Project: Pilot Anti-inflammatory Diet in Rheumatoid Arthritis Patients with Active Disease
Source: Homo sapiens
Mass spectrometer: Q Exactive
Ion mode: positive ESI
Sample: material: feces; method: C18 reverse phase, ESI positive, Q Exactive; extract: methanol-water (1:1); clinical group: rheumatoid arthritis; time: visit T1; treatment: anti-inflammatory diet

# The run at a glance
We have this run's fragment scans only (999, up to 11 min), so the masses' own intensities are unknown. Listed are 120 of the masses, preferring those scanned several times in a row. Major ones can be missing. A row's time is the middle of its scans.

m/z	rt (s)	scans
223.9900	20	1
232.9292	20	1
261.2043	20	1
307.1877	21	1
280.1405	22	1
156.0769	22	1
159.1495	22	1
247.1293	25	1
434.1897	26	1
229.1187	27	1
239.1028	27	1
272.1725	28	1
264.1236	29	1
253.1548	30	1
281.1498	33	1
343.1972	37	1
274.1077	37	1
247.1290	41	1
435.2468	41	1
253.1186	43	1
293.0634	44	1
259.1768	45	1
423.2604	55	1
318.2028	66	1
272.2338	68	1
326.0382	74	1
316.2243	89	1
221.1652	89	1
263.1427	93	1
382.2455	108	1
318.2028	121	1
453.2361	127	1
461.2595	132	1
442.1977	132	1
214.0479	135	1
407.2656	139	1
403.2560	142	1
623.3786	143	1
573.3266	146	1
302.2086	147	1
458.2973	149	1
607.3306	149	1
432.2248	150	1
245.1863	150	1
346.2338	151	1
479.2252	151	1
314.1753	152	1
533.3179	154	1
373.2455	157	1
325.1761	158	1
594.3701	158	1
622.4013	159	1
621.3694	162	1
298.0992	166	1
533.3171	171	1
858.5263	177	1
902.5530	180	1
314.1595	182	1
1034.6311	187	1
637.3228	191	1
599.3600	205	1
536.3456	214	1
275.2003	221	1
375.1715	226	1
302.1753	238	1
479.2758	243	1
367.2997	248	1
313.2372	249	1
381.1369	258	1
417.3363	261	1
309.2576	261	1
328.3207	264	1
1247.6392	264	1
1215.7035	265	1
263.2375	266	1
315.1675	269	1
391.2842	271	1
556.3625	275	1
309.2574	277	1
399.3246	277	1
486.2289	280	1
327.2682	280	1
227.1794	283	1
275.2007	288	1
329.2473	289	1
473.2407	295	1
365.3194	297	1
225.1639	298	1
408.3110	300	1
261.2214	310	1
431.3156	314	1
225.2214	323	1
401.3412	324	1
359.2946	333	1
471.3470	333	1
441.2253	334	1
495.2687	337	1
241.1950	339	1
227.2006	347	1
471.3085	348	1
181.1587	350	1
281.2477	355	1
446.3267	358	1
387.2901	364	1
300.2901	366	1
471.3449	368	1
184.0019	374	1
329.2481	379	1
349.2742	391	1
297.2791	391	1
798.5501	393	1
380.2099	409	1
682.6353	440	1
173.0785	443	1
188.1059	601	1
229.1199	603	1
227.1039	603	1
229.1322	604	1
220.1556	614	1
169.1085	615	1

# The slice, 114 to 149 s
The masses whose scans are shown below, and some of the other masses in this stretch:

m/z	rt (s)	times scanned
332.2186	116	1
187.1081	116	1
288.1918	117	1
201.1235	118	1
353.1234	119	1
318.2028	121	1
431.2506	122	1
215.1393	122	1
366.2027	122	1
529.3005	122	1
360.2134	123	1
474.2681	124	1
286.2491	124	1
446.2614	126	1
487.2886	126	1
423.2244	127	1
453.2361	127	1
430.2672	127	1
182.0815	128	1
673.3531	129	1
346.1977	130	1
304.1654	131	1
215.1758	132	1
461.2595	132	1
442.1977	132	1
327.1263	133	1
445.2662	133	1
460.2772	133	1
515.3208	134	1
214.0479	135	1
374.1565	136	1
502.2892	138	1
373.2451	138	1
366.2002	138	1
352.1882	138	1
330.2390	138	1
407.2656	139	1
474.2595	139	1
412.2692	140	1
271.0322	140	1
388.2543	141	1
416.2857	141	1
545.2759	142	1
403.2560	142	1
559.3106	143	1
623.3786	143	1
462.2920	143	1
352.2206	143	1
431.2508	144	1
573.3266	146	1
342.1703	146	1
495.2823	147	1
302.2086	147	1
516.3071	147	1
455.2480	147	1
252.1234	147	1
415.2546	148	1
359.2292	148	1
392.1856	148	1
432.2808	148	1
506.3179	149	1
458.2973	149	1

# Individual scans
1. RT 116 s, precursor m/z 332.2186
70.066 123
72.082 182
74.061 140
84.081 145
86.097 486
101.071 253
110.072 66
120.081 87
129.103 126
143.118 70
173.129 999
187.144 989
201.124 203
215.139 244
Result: Ion C15H30N3O5+, likely [M+H]+ of C15H29N3O5; structure open. Estimated probability 0.97.
Chance of each structure for C15H29N3O5 [M+H]+:
- Thr-Val-Leu, CC(C)CC(NC(=O)C(NC(=O)C(N)C(C)O)C(C)C)C(=O)O, p=20%
- Thr-Val-Ile, CCC(C)C(NC(=O)C(NC(=O)C(N)C(C)O)C(C)C)C(=O)O, p=14%
- something else, p=66%
Fragment ions:
- 70.066 C4H8N+
- 72.082 C4H10N+
- 74.061 C3H8NO+
- 84.081 C5H10N+
- 86.097 C5H12N+
- 101.071 C4H9N2O+
- 110.072 C5H8N3+
- 120.081 C8H10N+
- 129.103 C6H13N2O+
- 143.118 C7H15N2O+
- 173.129 C8H17N2O2+
- 187.144 C9H19N2O2+
- 201.124 C9H17N2O3+
- 215.139 C10H19N2O3+

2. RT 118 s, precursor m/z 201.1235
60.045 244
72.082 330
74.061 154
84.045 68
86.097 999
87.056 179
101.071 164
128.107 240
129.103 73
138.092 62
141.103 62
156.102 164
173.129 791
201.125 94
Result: Ion C9H17N2O3+, likely [M+H]+ of C9H16N2O3; structure open. Estimated probability 0.86.
Chance of each structure for C9H16N2O3 [M+H]+:
- Cyclo-(Ile-Ser), CCC(C)C1NC(=O)C(CO)NC1=O, p=27%
- CC(C)CC1N=C(O)C(CO)N=C1O, p=19%
- something else, p=54%
Fragment ions:
- 60.045 C2H6NO+
- 72.082 C4H10N+
- 74.061 C3H8NO+
- 84.045 C4H6NO+
- 86.097 C5H12N+
- 87.056 C3H7N2O+
- 101.071 C4H9N2O+
- 128.107 C7H14NO+
- 129.103 C6H13N2O+
- 138.092 C8H12NO+
- 141.103 C7H13N2O+
- 156.102 C8H14NO2+
- 173.129 C8H17N2O2+
- 201.125 precursor

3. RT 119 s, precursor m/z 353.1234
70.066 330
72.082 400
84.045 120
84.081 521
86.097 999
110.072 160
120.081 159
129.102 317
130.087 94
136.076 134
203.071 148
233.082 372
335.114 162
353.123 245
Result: Losses from the precursor: H2O to 335.114. Low-mass fragments fit 130.087 C6H12NO2+, 129.102 C6H13N2O+, 120.081 C8H10N+, 110.072 C5H8N3+, 86.097 C5H12N+, 84.081 C5H10N+, 72.082 C4H10N+. Often a marker: 120.081 (phenylalanine immonium), 110.072 (histidine immonium), 86.097 (leucine or isoleucine immonium); isomers are possible.

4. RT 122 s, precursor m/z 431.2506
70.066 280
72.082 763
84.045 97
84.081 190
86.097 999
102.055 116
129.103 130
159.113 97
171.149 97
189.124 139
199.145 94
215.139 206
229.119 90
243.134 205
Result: Tentatively CCC(C)C(N)C(=O)NC(C)C(=O)NC(C(=O)NC(CCC(=O)O)C(=O)O)C(C)C or a related isomer (C19H34N4O7, [M+H]+). Estimated probability 0.51.
Fragment ions:
- 70.066 C4H8N+
- 72.082 C4H10N+
- 84.045 C4H6NO+
- 84.081 C5H10N+
- 86.097 C5H12N+
- 102.055 C4H8NO2+
- 129.103 C6H13N2O+
- 159.113 C7H15N2O2+
- 171.149 C9H19N2O+
- 189.124 C8H17N2O3+
- 199.145 C10H19N2O2+
- 215.139 C10H19N2O3+
- 229.119 C10H17N2O4+
- 243.134 C11H19N2O4+

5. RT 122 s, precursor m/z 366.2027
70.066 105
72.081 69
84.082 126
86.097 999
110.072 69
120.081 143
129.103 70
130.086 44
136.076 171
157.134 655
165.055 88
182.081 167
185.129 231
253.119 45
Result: Ion C18H28N3O5+, likely [M+H]+ of C18H27N3O5; structure open. Estimated probability 0.99.
Chance of each structure for C18H27N3O5 [M+H]+:
- Ile-Ala-Tyr, CCC(C)C(N)C(=O)NC(C)C(=O)NC(Cc1ccc(O)cc1)C(=O)O, p=17%
- Ala-Ile-Tyr, CCC(C)C(NC(=O)C(C)N)C(=O)NC(Cc1ccc(O)cc1)C(=O)O, p=10%
- Leu-Ala-Tyr, CC(C)CC(N)C(=O)NC(C)C(=O)NC(Cc1ccc(O)cc1)C(=O)O, p=6%
- something else, p=67%
Fragment ions:
- 70.066 C4H8N+
- 72.081 C4H10N+
- 84.082 C5H10N+
- 86.097 C5H12N+
- 110.072 C5H8N3+
- 120.081 C8H10N+
- 129.103 C6H13N2O+
- 130.086 C6H12NO2+
- 136.076 C8H10NO+
- 157.134 C8H17N2O+
- 165.055 C9H9O3+
- 182.081 C9H12NO3+
- 185.129 C9H17N2O2+
- 253.119 C12H17N2O4+

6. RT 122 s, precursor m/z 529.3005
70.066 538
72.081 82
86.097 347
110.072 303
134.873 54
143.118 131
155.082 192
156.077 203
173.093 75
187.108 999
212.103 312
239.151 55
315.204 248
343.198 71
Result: Low-mass fragments fit 173.093 C7H13N2O3+, 156.077 C6H10N3O2+, 155.082 C7H11N2O2+, 143.118 C7H15N2O+, 86.097 C5H12N+, 72.081 C4H10N+, 70.066 C4H8N+. Often a marker: 86.097 (leucine or isoleucine immonium), 70.066 (proline immonium); isomers are possible.

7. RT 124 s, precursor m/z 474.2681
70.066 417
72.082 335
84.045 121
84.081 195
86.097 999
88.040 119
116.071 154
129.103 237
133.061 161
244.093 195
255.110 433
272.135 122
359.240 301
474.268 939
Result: Low-mass fragments fit 129.103 C6H13N2O+, 116.071 C5H10NO2+, 88.040 C3H6NO2+, 86.097 C5H12N+, 84.081 C5H10N+, 72.082 C4H10N+, 70.066 C4H8N+. Often a marker: 86.097 (leucine or isoleucine immonium), 84.081 (lysine or pipecolate immonium), 70.066 (proline immonium); isomers are possible.

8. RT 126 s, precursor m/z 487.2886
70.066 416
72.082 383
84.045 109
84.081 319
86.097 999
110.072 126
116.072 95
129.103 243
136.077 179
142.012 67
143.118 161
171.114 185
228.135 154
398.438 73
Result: Low-mass fragments fit 171.114 C8H15N2O2+, 143.118 C7H15N2O+, 136.077 C8H10NO+, 129.103 C6H13N2O+, 86.097 C5H12N+, 84.081 C5H10N+, 72.082 C4H10N+, 70.066 C4H8N+. Often a marker: 136.077 (tyrosine immonium), 86.097 (leucine or isoleucine immonium), 84.081 (lysine or pipecolate immonium); isomers are possible.

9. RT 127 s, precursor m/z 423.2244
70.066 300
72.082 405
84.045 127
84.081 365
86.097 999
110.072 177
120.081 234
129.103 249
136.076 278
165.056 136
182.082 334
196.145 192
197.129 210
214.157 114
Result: Tentatively Gln-Leu-Tyr, CC(C)CC(NC(=O)C(N)CCC(N)=O)C(=O)NC(Cc1ccc(O)cc1)C(=O)O or a related isomer (C20H30N4O6, [M+H]+). Estimated probability 0.52.
Fragment ions:
- 70.066 C4H8N+
- 72.082 C4H10N+
- 84.045 C4H6NO+
- 84.081 C5H10N+
- 86.097 C5H12N+
- 110.072 C5H8N3+
- 120.081 C8H10N+
- 129.103 C6H13N2O+
- 136.076 C8H10NO+
- 165.056 C9H9O3+
- 182.082 C9H12NO3+
- 196.145 C10H18N3O+
- 197.129 C10H17N2O2+

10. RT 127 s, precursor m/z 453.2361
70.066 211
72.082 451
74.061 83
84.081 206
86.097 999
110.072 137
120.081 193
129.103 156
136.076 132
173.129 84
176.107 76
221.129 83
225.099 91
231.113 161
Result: Best ion formula, uncertain: C21H33N4O7+. Another ion of the same compound would help confirm this. Estimated probability 0.52.
Fragment ions:
- 70.066 C4H8N+
- 72.082 C4H10N+
- 74.061 C3H8NO+
- 84.081 C5H10N+
- 86.097 C5H12N+
- 110.072 C5H8N3+
- 120.081 C8H10N+
- 129.103 C6H13N2O+
- 136.076 C8H10NO+
- 173.129 C8H17N2O2+
- 176.107 C11H14NO+
- 221.129 C12H17N2O2+
- 225.099 C9H13N4O3+
- 231.113 C13H15N2O2+

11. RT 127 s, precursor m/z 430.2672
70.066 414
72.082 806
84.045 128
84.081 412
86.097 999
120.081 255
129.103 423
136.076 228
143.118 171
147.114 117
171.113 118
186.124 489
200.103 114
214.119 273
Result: Ion C19H36N5O6+, likely [M+H]+ of C19H35N5O6; structure open. A better scan would help confirm this. Estimated probability 0.89.
Fragment ions:
- 70.066 C4H8N+
- 72.082 C4H10N+
- 84.045 C4H6NO+
- 84.081 C5H10N+
- 86.097 C5H12N+
- 120.081 C8H10N+
- 129.103 C6H13N2O+
- 136.076 C8H10NO+
- 143.118 C7H15N2O+
- 147.114 C6H15N2O2+
- 171.113 C8H15N2O2+
- 186.124 C8H16N3O2+
- 200.103 C8H14N3O3+
- 214.119 C9H16N3O3+

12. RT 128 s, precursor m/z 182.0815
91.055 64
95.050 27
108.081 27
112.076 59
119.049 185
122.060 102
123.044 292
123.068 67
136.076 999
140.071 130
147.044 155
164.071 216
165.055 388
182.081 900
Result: Level 2: Tyrosine | C9H11NO3 | [M+H]+ | c1(O)ccc(CC(N)C(=O)O)cc1 Stereochemistry is not determined.
Fragment ions:
- 91.055 C7H7+
- 95.050 C6H7O+
- 119.049 C8H7O+
- 123.044 C7H7O2+
- 136.076 C8H10NO+
- 147.044 C9H7O2+
- 165.055 C9H9O3+
- 182.081 precursor

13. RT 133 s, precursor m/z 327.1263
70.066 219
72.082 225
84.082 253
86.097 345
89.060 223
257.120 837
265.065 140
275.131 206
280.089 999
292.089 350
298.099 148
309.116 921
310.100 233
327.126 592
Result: Tentatively OC1Cc2cccnc2C(=C2CCNCC2)c2ccc(Cl)cc21 or a related isomer (C19H19ClN2O, [M+H]+). Estimated probability 0.50.
Chance of each structure for C19H19ClN2O [M+H]+:
- OC1Cc2cccnc2C(=C2CCNCC2)c2ccc(Cl)cc21, p=11%
- OC1Cc2cc(Cl)ccc2C(=C2CCNCC2)c2ncccc21, p=9%
- [O-][n+]1cccc2c1C(=C1CCNCC1)c1ccc(Cl)cc1CC2, p=4%
- OC1(C2CCNCC2)c2ccc(Cl)cc2C=Cc2cccnc21, p=3%
- something else, p=73%
Fragment ions:
- 70.066 C4H8N+
- 72.082 C4H10N+
- 84.082 C5H10N+
- 86.097 C5H12N+
- 257.120 C19H15N+•
- 280.089 C18H15ClN+
- 292.089 C19H15ClN+
- 309.116 C19H18ClN2+
- 310.100 C19H17ClNO+
- 327.126 precursor

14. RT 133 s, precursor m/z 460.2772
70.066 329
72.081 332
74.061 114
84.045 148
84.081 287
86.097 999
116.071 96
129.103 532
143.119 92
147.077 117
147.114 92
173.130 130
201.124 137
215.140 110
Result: Ion C20H38N5O7+, likely [M+H]+ of C20H37N5O7; structure open. A better scan would help confirm this. Estimated probability 0.91.
Fragment ions:
- 70.066 C4H8N+
- 72.081 C4H10N+
- 74.061 C3H8NO+
- 84.045 C4H6NO+
- 84.081 C5H10N+
- 86.097 C5H12N+
- 116.071 C5H10NO2+
- 129.103 C6H13N2O+
- 143.119 C7H15N2O+
- 147.077 C5H11N2O3+
- 147.114 C6H15N2O2+
- 173.130 C8H17N2O2+
- 201.124 C9H17N2O3+
- 215.140 C10H19N2O3+

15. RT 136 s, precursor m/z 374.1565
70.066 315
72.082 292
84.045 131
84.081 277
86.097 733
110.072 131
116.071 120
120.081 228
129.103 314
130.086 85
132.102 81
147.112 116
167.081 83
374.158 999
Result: Formula candidates: C15H24N3O8+, score 0.63. Under C15H24N3O8+: peaks explained: 167.081 C8H11N2O2+, 147.112 C6H15N2O2+, 132.102 C6H14NO2+, 130.086 C6H12NO2+, 129.103 C6H13N2O+, 120.081 C8H10N+, 116.071 C5H10NO2+, 110.072 C5H8N3+, 86.097 C5H12N+, 84.081 C5H10N+, 84.045 C4H6NO+, 72.082 C4H10N+, 70.066 C4H8N+.

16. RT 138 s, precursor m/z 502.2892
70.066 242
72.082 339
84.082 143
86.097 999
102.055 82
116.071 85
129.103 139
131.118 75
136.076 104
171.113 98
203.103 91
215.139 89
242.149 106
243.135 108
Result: Best ion formula, uncertain: C22H40N5O8+. Estimated probability 0.68.
Fragment ions:
- 70.066 C4H8N+
- 72.082 C4H10N+
- 84.082 C5H10N+
- 86.097 C5H12N+
- 102.055 C4H8NO2+
- 116.071 C5H10NO2+
- 129.103 C6H13N2O+
- 131.118 C6H15N2O+
- 136.076 C8H10NO+
- 171.113 C8H15N2O2+
- 203.103 C8H15N2O4+
- 215.139 C10H19N2O3+
- 243.135 C11H19N2O4+

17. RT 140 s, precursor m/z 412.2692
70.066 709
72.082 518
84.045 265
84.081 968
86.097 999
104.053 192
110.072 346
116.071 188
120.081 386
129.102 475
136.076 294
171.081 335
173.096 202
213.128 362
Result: Low-mass fragments fit 136.076 C8H10NO+, 129.102 C6H13N2O+, 120.081 C8H10N+, 116.071 C5H10NO2+, 110.072 C5H8N3+, 86.097 C5H12N+, 84.081 C5H10N+, 84.045 C4H6NO+, 72.082 C4H10N+, 70.066 C4H8N+. Often a marker: 136.076 (tyrosine immonium), 120.081 (phenylalanine immonium), 110.072 (histidine immonium); isomers are possible.

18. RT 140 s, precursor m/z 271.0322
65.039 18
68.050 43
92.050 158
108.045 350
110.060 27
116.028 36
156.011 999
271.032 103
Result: sulfamethizole, C9H10N4O2S2, [M+H]+, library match (level 2). SMILES Cc1nnc(NS(=O)(=O)c2ccc(N)cc2)s1.
Fragment ions:
- 92.050 C6H6N+
- 108.045 C6H6NO+
- 110.060 C6H8NO+
- 116.028 C3H6N3S+
- 156.011 C6H6NO2S+
- 271.032 precursor

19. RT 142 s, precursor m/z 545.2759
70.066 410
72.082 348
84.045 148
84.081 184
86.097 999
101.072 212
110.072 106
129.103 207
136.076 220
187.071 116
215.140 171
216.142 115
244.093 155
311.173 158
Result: Low-mass fragments fit 136.076 C8H10NO+, 129.103 C6H13N2O+, 110.072 C5H8N3+, 101.072 C4H9N2O+, 86.097 C5H12N+, 84.081 C5H10N+, 84.045 C4H6NO+, 72.082 C4H10N+, 70.066 C4H8N+. Often a marker: 136.076 (tyrosine immonium), 86.097 (leucine or isoleucine immonium), 84.081 (lysine or pipecolate immonium); isomers are possible.

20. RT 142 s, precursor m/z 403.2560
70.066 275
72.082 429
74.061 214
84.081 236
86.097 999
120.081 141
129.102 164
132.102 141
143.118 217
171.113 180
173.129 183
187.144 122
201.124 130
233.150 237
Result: Ion C18H35N4O6+, likely [M+H]+ of C18H34N4O6; structure open. Estimated probability 0.98. Likely class: Polypeptides.
Fragment ions:
- 70.066 C4H8N+
- 72.082 C4H10N+
- 74.061 C3H8NO+
- 84.081 C5H10N+
- 86.097 C5H12N+
- 120.081 C8H10N+
- 129.102 C6H13N2O+
- 132.102 C6H14NO2+
- 143.118 C7H15N2O+
- 171.113 C8H15N2O2+
- 173.129 C8H17N2O2+
- 187.144 C9H19N2O2+
- 201.124 C9H17N2O3+
- 233.150 C10H21N2O4+

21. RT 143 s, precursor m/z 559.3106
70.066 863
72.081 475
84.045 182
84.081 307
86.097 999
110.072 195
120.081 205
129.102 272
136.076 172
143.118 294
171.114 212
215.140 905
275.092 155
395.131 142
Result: Best ion formula, uncertain: C24H43N6O9+. A better scan would help confirm this. Estimated probability 0.63.
Fragment ions:
- 70.066 C4H8N+
- 72.081 C4H10N+
- 84.045 C4H6NO+
- 84.081 C5H10N+
- 86.097 C5H12N+
- 110.072 C5H8N3+
- 120.081 C8H10N+
- 129.102 C6H13N2O+
- 136.076 C8H10NO+
- 143.118 C7H15N2O+
- 171.114 C8H15N2O2+
- 215.140 C10H19N2O3+
- 275.092 C15H15O5+

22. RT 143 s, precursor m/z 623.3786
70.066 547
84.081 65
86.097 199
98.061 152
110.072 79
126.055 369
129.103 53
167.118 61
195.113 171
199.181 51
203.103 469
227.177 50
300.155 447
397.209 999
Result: Ion C30H51N6O8+, likely [M+H]+ of C30H50N6O8; structure open. Estimated probability 0.95. Likely class: Polypeptides.
Fragment ions:
- 70.066 C4H8N+
- 84.081 C5H10N+
- 86.097 C5H12N+
- 98.061 C5H8NO+
- 110.072 C5H8N3+
- 126.055 C6H8NO2+
- 129.103 C6H13N2O+
- 167.118 C9H15N2O+
- 195.113 C10H15N2O2+
- 199.181 C11H23N2O+
- 203.103 C8H15N2O4+
- 227.177 C12H23N2O2+
- 300.155 C13H22N3O5+
- 397.209 C18H29N4O6+

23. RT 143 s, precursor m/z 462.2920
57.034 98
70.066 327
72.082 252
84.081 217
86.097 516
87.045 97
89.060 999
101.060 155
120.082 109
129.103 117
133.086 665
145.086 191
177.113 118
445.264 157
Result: Best ion formula, uncertain: C20H40N5O7+. Another ion of the same compound would help confirm this. Estimated probability 0.65.
Fragment ions:
- 57.034 C3H5O+
- 70.066 C4H8N+
- 72.082 C4H10N+
- 84.081 C5H10N+
- 86.097 C5H12N+
- 87.045 C4H7O2+
- 89.060 C4H9O2+
- 101.060 C5H9O2+
- 120.082 C8H10N+
- 129.103 C6H13N2O+
- 133.086 C6H13O3+
- 145.086 C7H13O3+

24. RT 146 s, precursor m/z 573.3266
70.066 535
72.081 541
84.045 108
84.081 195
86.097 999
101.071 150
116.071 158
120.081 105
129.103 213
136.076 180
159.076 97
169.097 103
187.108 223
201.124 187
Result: Low-mass fragments fit 169.097 C8H13N2O2+, 159.076 C6H11N2O3+, 136.076 C8H10NO+, 129.103 C6H13N2O+, 120.081 C8H10N+, 116.071 C5H10NO2+, 101.071 C4H9N2O+, 86.097 C5H12N+, 84.081 C5H10N+, 84.045 C4H6NO+, 72.081 C4H10N+, 70.066 C4H8N+. Often a marker: 136.076 (tyrosine immonium), 86.097 (leucine or isoleucine immonium), 84.081 (lysine or pipecolate immonium); isomers are possible.

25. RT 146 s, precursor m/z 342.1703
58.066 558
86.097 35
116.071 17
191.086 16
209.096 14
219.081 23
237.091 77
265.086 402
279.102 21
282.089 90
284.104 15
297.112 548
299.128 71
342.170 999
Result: The ion is C20H24NO4+. Estimated probability 1.00.
Fragment ions:
- 58.066 C3H8N+
- 86.097 C5H12N+
- 237.091 C16H13O2+
- 265.086 C17H13O3+
- 282.089 C17H14O4+•
- 297.112 C18H17O4+
- 299.128 C18H19O4+
- 342.170 precursor

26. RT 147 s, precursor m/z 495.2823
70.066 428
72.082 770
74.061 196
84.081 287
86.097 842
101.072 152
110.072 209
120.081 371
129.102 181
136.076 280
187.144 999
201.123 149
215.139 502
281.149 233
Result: Ion C24H39N4O7+, likely [M+H]+ of C24H38N4O7; structure open. Estimated probability 0.98.
Fragment ions:
- 70.066 C4H8N+
- 72.082 C4H10N+
- 74.061 C3H8NO+
- 84.081 C5H10N+
- 86.097 C5H12N+
- 101.072 C4H9N2O+
- 110.072 C5H8N3+
- 120.081 C8H10N+
- 129.102 C6H13N2O+
- 136.076 C8H10NO+
- 187.144 C9H19N2O2+
- 201.123 C9H17N2O3+
- 215.139 C10H19N2O3+
- 281.149 C14H21N2O4+

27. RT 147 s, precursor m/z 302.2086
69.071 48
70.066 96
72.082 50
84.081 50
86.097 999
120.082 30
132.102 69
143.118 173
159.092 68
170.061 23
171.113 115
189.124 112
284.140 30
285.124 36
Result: Ion C14H28N3O4+, likely [M+H]+ of C14H27N3O4; structure open. Estimated probability 0.98.
Chance of each structure for C14H27N3O4 [M+H]+:
- CC(C)CC(N)C(=O)NCC(=O)NC(CC(C)C)C(=O)O, p=13%
- Leu-Gly-Ile, CCC(C)C(NC(=O)CNC(=O)C(N)CC(C)C)C(=O)O, p=8%
- Ile-Gly-Leu, CCC(C)C(N)C(=O)NCC(=O)NC(CC(C)C)C(=O)O, p=7%
- Ile-Gly-Ile, CCC(C)C(N)C(=O)NCC(=O)NC(C(=O)O)C(C)CC, p=5%
- something else, p=67%
Fragment ions:
- 69.071 C5H9+
- 70.066 C4H8N+
- 72.082 C4H10N+
- 84.081 C5H10N+
- 86.097 C5H12N+
- 132.102 C6H14NO2+
- 143.118 C7H15N2O+
- 159.092 C10H11N2+
- 171.113 C8H15N2O2+
- 189.124 C8H17N2O3+

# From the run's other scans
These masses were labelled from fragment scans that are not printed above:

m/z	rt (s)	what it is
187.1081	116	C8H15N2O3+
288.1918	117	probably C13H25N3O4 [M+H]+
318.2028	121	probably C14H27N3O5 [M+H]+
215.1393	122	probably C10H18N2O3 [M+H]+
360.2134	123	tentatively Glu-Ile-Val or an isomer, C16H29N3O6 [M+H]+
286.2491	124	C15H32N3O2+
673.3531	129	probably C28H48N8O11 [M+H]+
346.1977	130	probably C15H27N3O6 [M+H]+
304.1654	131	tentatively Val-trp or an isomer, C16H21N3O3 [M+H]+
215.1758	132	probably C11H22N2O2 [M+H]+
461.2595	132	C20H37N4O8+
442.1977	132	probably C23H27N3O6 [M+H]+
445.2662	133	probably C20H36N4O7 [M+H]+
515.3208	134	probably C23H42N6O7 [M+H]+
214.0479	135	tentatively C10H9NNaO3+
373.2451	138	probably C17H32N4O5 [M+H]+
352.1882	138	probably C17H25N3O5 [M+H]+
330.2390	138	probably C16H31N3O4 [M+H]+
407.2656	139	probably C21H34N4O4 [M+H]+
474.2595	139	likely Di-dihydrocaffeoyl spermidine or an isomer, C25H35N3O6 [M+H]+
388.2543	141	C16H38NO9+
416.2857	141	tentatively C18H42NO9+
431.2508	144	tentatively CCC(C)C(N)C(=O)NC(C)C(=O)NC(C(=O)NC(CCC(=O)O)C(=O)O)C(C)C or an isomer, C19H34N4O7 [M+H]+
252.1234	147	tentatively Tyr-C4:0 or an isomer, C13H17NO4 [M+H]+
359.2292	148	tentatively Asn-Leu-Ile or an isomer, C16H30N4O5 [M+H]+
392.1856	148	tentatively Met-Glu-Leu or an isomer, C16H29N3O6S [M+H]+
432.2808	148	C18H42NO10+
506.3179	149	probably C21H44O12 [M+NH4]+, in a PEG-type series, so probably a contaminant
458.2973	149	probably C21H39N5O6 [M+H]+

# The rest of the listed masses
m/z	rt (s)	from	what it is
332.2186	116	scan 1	probably C15H29N3O5 [M+H]+
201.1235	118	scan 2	probably C9H16N2O3 [M+H]+
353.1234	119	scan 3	unassigned
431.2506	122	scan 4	tentatively CCC(C)C(N)C(=O)NC(C)C(=O)NC(C(=O)NC(CCC(=O)O)C(=O)O)C(C)C or an isomer, C19H34N4O7 [M+H]+
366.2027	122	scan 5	probably C18H27N3O5 [M+H]+
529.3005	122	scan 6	unassigned
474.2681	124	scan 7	unassigned
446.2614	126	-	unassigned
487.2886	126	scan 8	unassigned
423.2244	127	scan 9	tentatively Gln-Leu-Tyr or an isomer, C20H30N4O6 [M+H]+
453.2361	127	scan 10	tentatively C21H33N4O7+
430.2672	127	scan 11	probably C19H35N5O6 [M+H]+
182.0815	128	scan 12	putatively Tyrosine, C9H11NO3 [M+H]+
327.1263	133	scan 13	tentatively OC1Cc2cccnc2C(=C2CCNCC2)c2ccc(Cl)cc21 or an isomer, C19H19ClN2O [M+H]+
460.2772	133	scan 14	probably C20H37N5O7 [M+H]+
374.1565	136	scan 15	unassigned
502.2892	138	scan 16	tentatively C22H40N5O8+
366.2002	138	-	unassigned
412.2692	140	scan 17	unassigned
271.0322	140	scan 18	putatively sulfamethizole, C9H10N4O2S2 [M+H]+, often an added standard
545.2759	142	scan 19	unassigned
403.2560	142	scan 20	probably C18H34N4O6 [M+H]+
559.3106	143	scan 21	tentatively C24H43N6O9+
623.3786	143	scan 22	probably C30H50N6O8 [M+H]+
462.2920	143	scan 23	tentatively C20H40N5O7+
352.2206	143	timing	probably [M+Na]+ of the molecule that gives 330.2390 (C16H31N3O4)
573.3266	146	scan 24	unassigned
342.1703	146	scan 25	C20H24NO4+
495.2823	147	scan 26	probably C24H38N4O7 [M+H]+
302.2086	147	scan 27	probably C14H27N3O4 [M+H]+
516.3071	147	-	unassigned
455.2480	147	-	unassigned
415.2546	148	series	likely an ethoxylated polymer, in a series with steps of C2H4O

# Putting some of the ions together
- At 138 s, 2 masses probably come from one molecule, C16H31N3O4: 330.2390 [M+H]+ and 352.2206 [M+Na]+.